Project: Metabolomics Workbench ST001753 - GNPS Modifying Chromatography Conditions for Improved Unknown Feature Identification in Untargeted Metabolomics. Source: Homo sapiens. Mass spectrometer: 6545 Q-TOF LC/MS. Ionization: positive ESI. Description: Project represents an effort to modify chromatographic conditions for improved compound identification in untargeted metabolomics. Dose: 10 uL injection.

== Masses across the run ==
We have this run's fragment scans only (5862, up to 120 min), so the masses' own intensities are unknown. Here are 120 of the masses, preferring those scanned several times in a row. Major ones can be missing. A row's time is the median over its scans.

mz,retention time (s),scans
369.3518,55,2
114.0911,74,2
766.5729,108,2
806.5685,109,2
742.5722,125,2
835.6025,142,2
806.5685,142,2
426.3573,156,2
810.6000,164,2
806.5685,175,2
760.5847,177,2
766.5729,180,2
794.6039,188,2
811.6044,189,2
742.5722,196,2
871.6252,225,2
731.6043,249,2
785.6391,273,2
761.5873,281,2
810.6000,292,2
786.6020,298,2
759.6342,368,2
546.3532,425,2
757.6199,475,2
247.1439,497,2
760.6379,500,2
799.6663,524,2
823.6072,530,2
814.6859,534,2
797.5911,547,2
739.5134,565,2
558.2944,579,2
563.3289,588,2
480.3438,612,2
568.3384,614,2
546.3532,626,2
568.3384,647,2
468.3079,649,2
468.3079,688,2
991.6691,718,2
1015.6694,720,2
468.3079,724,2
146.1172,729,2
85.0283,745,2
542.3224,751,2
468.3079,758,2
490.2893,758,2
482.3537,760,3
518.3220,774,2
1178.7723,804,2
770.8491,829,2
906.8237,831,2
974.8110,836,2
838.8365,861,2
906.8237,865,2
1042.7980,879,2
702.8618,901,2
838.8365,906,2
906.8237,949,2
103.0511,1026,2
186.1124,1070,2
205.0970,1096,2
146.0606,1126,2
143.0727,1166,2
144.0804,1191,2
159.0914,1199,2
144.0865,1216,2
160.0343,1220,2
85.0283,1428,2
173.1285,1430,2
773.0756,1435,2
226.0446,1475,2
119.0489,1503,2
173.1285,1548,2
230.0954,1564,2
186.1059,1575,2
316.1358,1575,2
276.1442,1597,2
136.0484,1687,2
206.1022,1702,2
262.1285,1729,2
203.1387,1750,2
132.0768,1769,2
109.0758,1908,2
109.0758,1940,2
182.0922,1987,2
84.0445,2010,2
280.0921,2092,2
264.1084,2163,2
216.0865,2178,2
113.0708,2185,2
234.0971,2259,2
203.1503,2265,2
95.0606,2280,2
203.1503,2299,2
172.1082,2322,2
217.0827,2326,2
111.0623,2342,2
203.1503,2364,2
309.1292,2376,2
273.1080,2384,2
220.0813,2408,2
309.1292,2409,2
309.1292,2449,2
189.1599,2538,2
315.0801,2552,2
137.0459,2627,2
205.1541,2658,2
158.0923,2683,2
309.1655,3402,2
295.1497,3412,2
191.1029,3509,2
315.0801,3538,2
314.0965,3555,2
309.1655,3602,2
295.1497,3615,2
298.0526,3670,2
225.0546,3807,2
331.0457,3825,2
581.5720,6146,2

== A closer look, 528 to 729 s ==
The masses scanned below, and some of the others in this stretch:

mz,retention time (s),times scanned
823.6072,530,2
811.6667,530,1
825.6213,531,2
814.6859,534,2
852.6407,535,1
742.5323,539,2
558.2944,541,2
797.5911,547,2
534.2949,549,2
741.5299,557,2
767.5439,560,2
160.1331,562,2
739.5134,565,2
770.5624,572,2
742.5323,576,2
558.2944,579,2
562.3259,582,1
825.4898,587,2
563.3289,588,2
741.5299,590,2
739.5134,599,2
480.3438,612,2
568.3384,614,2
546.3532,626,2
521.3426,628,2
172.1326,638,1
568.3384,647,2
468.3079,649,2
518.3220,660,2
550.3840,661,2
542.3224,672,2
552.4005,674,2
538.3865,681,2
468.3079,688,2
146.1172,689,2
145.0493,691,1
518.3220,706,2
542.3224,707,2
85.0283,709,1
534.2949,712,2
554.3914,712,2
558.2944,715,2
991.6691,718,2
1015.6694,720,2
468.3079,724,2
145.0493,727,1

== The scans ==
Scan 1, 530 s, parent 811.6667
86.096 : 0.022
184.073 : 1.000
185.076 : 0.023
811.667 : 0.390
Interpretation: C47H92N2O6P+; most likely C47H91N2O6P as [M+H]+. No structure assigned. Likely class: Sphingolipids.
Peaks:
  184.073 = C5H15NO4P+
  811.667 = precursor

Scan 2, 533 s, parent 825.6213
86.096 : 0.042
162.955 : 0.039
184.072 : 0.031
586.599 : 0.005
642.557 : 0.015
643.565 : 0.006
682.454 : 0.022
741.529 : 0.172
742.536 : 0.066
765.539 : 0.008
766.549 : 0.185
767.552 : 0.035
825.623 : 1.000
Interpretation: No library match. Formula: undetermined. Losses from the precursor: C3H9N to 766.549. By mass alone: 86.096 C5H12N+.

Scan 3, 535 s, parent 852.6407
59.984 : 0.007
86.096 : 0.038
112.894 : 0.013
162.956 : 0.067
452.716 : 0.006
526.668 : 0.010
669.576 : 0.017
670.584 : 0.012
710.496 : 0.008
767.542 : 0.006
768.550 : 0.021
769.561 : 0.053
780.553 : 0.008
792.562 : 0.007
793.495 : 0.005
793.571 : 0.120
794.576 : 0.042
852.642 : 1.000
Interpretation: C47H92NNaO8P+; most likely C47H92NO8P as [M+Na]+. No structure assigned. Likely class: Glycerophospholipids.
Peaks:
  86.096 = C5H12N+
  669.576 = C42H78NaO4+
  670.584 = C38H82NNaO4P+
  768.550 = C41H80NNaO8P+ (loss of C6H12)
  780.553 = C42H80NNaO8P+ (loss of C5H12)
  793.571 = C44H83NaO8P+ (loss of C3H9N)
  852.642 = precursor

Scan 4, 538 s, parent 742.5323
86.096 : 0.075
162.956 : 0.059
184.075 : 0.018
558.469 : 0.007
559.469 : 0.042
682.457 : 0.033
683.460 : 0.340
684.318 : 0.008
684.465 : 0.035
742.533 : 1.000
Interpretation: C39H78NNaO8P+; most likely C39H78NO8P as [M+Na]+. No structure assigned. Likely class: Glycerophospholipids.
Peaks:
  86.096 = C5H12N+
  184.075 = C12H10NO+
  559.469 = C34H64NaO4+
  683.460 = C36H69NaO8P+ (loss of C3H9N)
  742.533 = precursor

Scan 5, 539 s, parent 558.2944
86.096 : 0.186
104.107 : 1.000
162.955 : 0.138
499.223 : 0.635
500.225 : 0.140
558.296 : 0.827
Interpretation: Likely the lipid LPC 18:2 (C26H50NO7P, [M+K]+).
Peaks:
  86.096 = C5H12N+
  104.107 = C5H14NO+
  162.955 = C2H5KO4P+
  499.223 = C23H41KO7P+ (loss of C3H9N)
  558.296 = precursor

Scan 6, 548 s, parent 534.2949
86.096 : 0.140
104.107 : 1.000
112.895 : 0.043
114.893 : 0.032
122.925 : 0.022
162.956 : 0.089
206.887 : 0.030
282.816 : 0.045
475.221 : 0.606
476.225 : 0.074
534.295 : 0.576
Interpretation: Likely the lipid LPC 16:0 (C24H50NO7P, [M+K]+).
Peaks:
  86.096 = C5H12N+
  104.107 = C5H14NO+
  162.956 = C2H5KO4P+
  475.221 = C21H41KO7P+ (loss of C3H9N)
  534.295 = precursor

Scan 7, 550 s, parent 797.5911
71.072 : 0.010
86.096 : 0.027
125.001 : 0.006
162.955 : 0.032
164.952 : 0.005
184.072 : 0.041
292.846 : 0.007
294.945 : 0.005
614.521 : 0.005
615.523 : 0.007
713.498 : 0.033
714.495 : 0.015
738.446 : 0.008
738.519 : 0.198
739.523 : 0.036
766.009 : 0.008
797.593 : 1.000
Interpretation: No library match. Formula: undetermined. Losses from the precursor: C3H9N to 738.519. By mass alone: 86.096 C5H12N+.

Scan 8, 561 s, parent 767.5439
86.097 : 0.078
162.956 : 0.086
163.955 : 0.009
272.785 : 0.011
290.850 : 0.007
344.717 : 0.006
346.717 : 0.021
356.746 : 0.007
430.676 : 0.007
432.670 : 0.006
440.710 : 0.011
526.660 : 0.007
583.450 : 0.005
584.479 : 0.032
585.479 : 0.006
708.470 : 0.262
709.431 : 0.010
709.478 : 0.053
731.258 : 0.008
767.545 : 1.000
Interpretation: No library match. Formula: undetermined. Losses from the precursor: C3H9N to 708.470. By mass alone: 86.097 C5H12N+. Commonly read as 86.097 (leucine or isoleucine immonium), though other structures fit.

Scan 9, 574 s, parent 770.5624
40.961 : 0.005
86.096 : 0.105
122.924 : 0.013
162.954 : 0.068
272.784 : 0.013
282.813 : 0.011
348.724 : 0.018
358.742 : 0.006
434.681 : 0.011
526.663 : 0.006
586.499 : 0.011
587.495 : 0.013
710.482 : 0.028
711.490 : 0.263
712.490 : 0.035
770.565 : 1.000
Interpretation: Tentatively the lipid PC 33:0 (C41H82NO8P, [M+Na]+).
Peaks:
  86.096 = C5H12N+
  711.490 = C38H73NaO8P+ (loss of C3H9N)
  770.565 = precursor

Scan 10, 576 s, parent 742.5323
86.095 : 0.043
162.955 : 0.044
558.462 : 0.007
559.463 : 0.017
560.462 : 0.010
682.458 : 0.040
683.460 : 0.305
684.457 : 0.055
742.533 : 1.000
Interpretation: C39H78NNaO8P+; most likely C39H78NO8P as [M+Na]+. No structure assigned.
Peaks:
  683.460 = C36H69NaO8P+ (loss of C3H9N)
  684.457 = C35H68NNaO8P+ (loss of C4H10)
  742.533 = precursor

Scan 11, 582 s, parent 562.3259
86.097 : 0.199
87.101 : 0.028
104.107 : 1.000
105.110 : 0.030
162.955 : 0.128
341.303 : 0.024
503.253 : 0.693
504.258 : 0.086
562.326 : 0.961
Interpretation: Likely the lipid LPC 18:0 (C26H54NO7P, [M+K]+).
Peaks:
  86.097 = C5H12N+
  104.107 = C5H14NO+
  162.955 = C2H5KO4P+
  503.253 = C23H45KO7P+ (loss of C3H9N)
  562.326 = precursor

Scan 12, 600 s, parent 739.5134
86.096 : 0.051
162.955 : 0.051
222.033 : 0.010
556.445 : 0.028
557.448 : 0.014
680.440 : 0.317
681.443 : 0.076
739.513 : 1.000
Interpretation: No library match. Formula: undetermined. Losses from the precursor: C3H9N to 680.440. By mass alone: 86.096 C5H12N+. Commonly read as 86.096 (leucine or isoleucine immonium), though other structures fit.

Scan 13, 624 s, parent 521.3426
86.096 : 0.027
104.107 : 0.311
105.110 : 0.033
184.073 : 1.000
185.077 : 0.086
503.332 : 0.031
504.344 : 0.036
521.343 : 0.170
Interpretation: Likely the lipid LPC 18:2 (C26H50NO7P, [M+H]+). The selected precursor is its M+1 isotope peak.

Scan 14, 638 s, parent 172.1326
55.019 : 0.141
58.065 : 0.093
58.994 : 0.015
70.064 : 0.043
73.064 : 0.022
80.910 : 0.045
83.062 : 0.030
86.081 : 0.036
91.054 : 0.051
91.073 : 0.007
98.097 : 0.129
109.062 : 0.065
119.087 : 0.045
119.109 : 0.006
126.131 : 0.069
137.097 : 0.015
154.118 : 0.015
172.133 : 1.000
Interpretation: C9H18NO2+; most likely C9H17NO2 as [M+H]+. No structure assigned.
Peaks:
  55.019 = C3H3O+
  58.065 = C3H8N+
  73.064 = C4H9O+ (loss of C5H9NO)
  91.054 = C7H7+
  98.097 = C6H12N+ (loss of C3H6O2)
  172.133 = precursor

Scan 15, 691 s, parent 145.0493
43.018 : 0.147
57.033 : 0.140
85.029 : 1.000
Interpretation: Composition C6H9O4+; not identified further.
Peaks:
  43.018 = C2H3O+
  57.033 = C3H5O+ (loss of C3H4O3)
  85.029 = C4H5O2+ (loss of C2H4O2)

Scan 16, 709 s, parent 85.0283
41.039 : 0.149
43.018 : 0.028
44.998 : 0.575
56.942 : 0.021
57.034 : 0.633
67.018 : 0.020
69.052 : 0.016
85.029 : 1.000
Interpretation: Formula only (level 4): ion C4H5O2+; adduct uncertain.
Peaks:
  41.039 = C3H5+ (loss of CO2)
  43.018 = C2H3O+ (loss of C2H2O)
  44.998 = CHO2+ (loss of C3H4)
  57.034 = C3H5O+ (loss of CO)
  85.029 = precursor

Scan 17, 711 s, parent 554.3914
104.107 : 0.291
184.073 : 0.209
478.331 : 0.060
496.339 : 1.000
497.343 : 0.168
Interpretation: C26H57N3O7P+; most likely C26H53N2O7P as [M+NH4]+. No structure assigned.
Peaks:
  104.107 = C5H14NO+
  184.073 = C5H15NO4P+
  478.331 = C24H49NO6P+ (loss of C2H8N2O)
  496.339 = C24H51NO7P+ (loss of C2H6N2)

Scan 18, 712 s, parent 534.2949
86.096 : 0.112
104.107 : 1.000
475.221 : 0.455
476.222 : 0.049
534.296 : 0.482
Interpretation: Likely the lipid LPC 16:0 (C24H50NO7P, [M+K]+).
Peaks:
  86.096 = C5H12N+
  104.107 = C5H14NO+
  475.221 = C21H41KO7P+ (loss of C3H9N)
  534.296 = precursor

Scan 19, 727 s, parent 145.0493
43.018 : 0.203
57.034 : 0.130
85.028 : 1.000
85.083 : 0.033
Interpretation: Composition C6H9O4+; not identified further.
Peaks:
  43.018 = C2H3O+
  57.034 = C3H5O+ (loss of C3H4O3)
  85.028 = C4H5O2+ (loss of C2H4O2)

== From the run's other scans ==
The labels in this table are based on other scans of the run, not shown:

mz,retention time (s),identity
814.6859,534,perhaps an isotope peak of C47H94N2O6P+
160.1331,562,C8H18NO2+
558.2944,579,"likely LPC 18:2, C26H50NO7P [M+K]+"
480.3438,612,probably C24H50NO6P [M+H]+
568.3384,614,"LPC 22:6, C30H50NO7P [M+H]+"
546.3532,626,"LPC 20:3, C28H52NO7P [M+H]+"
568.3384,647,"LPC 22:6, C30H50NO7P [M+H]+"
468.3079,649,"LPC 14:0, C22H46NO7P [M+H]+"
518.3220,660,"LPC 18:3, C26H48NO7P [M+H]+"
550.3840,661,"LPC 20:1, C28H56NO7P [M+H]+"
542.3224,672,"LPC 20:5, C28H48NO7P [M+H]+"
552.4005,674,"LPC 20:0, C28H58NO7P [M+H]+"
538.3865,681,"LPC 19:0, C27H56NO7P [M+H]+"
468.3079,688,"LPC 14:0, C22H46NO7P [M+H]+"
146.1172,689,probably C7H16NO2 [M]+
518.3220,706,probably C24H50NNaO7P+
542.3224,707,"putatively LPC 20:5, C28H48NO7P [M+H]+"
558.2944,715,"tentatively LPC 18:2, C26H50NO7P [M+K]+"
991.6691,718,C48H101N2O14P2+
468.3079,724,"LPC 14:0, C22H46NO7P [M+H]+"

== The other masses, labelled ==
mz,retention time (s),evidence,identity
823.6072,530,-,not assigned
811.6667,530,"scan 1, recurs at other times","probably C47H91N2O6P [M+H]+ (perhaps background, or a peak's tail)"
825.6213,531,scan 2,not assigned
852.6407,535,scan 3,probably C47H92NO8P [M+Na]+
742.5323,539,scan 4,probably C39H78NO8P [M+Na]+
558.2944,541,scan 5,"likely LPC 18:2, C26H50NO7P [M+K]+"
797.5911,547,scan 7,not assigned
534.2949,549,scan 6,"likely LPC 16:0, C24H50NO7P [M+K]+"
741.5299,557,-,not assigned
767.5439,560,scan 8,not assigned
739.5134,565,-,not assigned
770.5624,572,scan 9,"tentatively PC 33:0, C41H82NO8P [M+Na]+"
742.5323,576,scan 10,probably C39H78NO8P [M+Na]+
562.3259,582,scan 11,"likely LPC 18:0, C26H54NO7P [M+K]+"
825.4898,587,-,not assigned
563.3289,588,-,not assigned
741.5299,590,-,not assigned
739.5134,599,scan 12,not assigned
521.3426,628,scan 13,perhaps an isotope peak of C26H51NO7P+
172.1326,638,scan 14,probably C9H17NO2 [M+H]+
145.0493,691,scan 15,C6H9O4+
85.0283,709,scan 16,C4H5O2+
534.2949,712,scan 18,"likely LPC 16:0, C24H50NO7P [M+K]+"
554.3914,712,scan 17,probably C26H53N2O7P [M+NH4]+
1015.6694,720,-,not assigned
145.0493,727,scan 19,C6H9O4+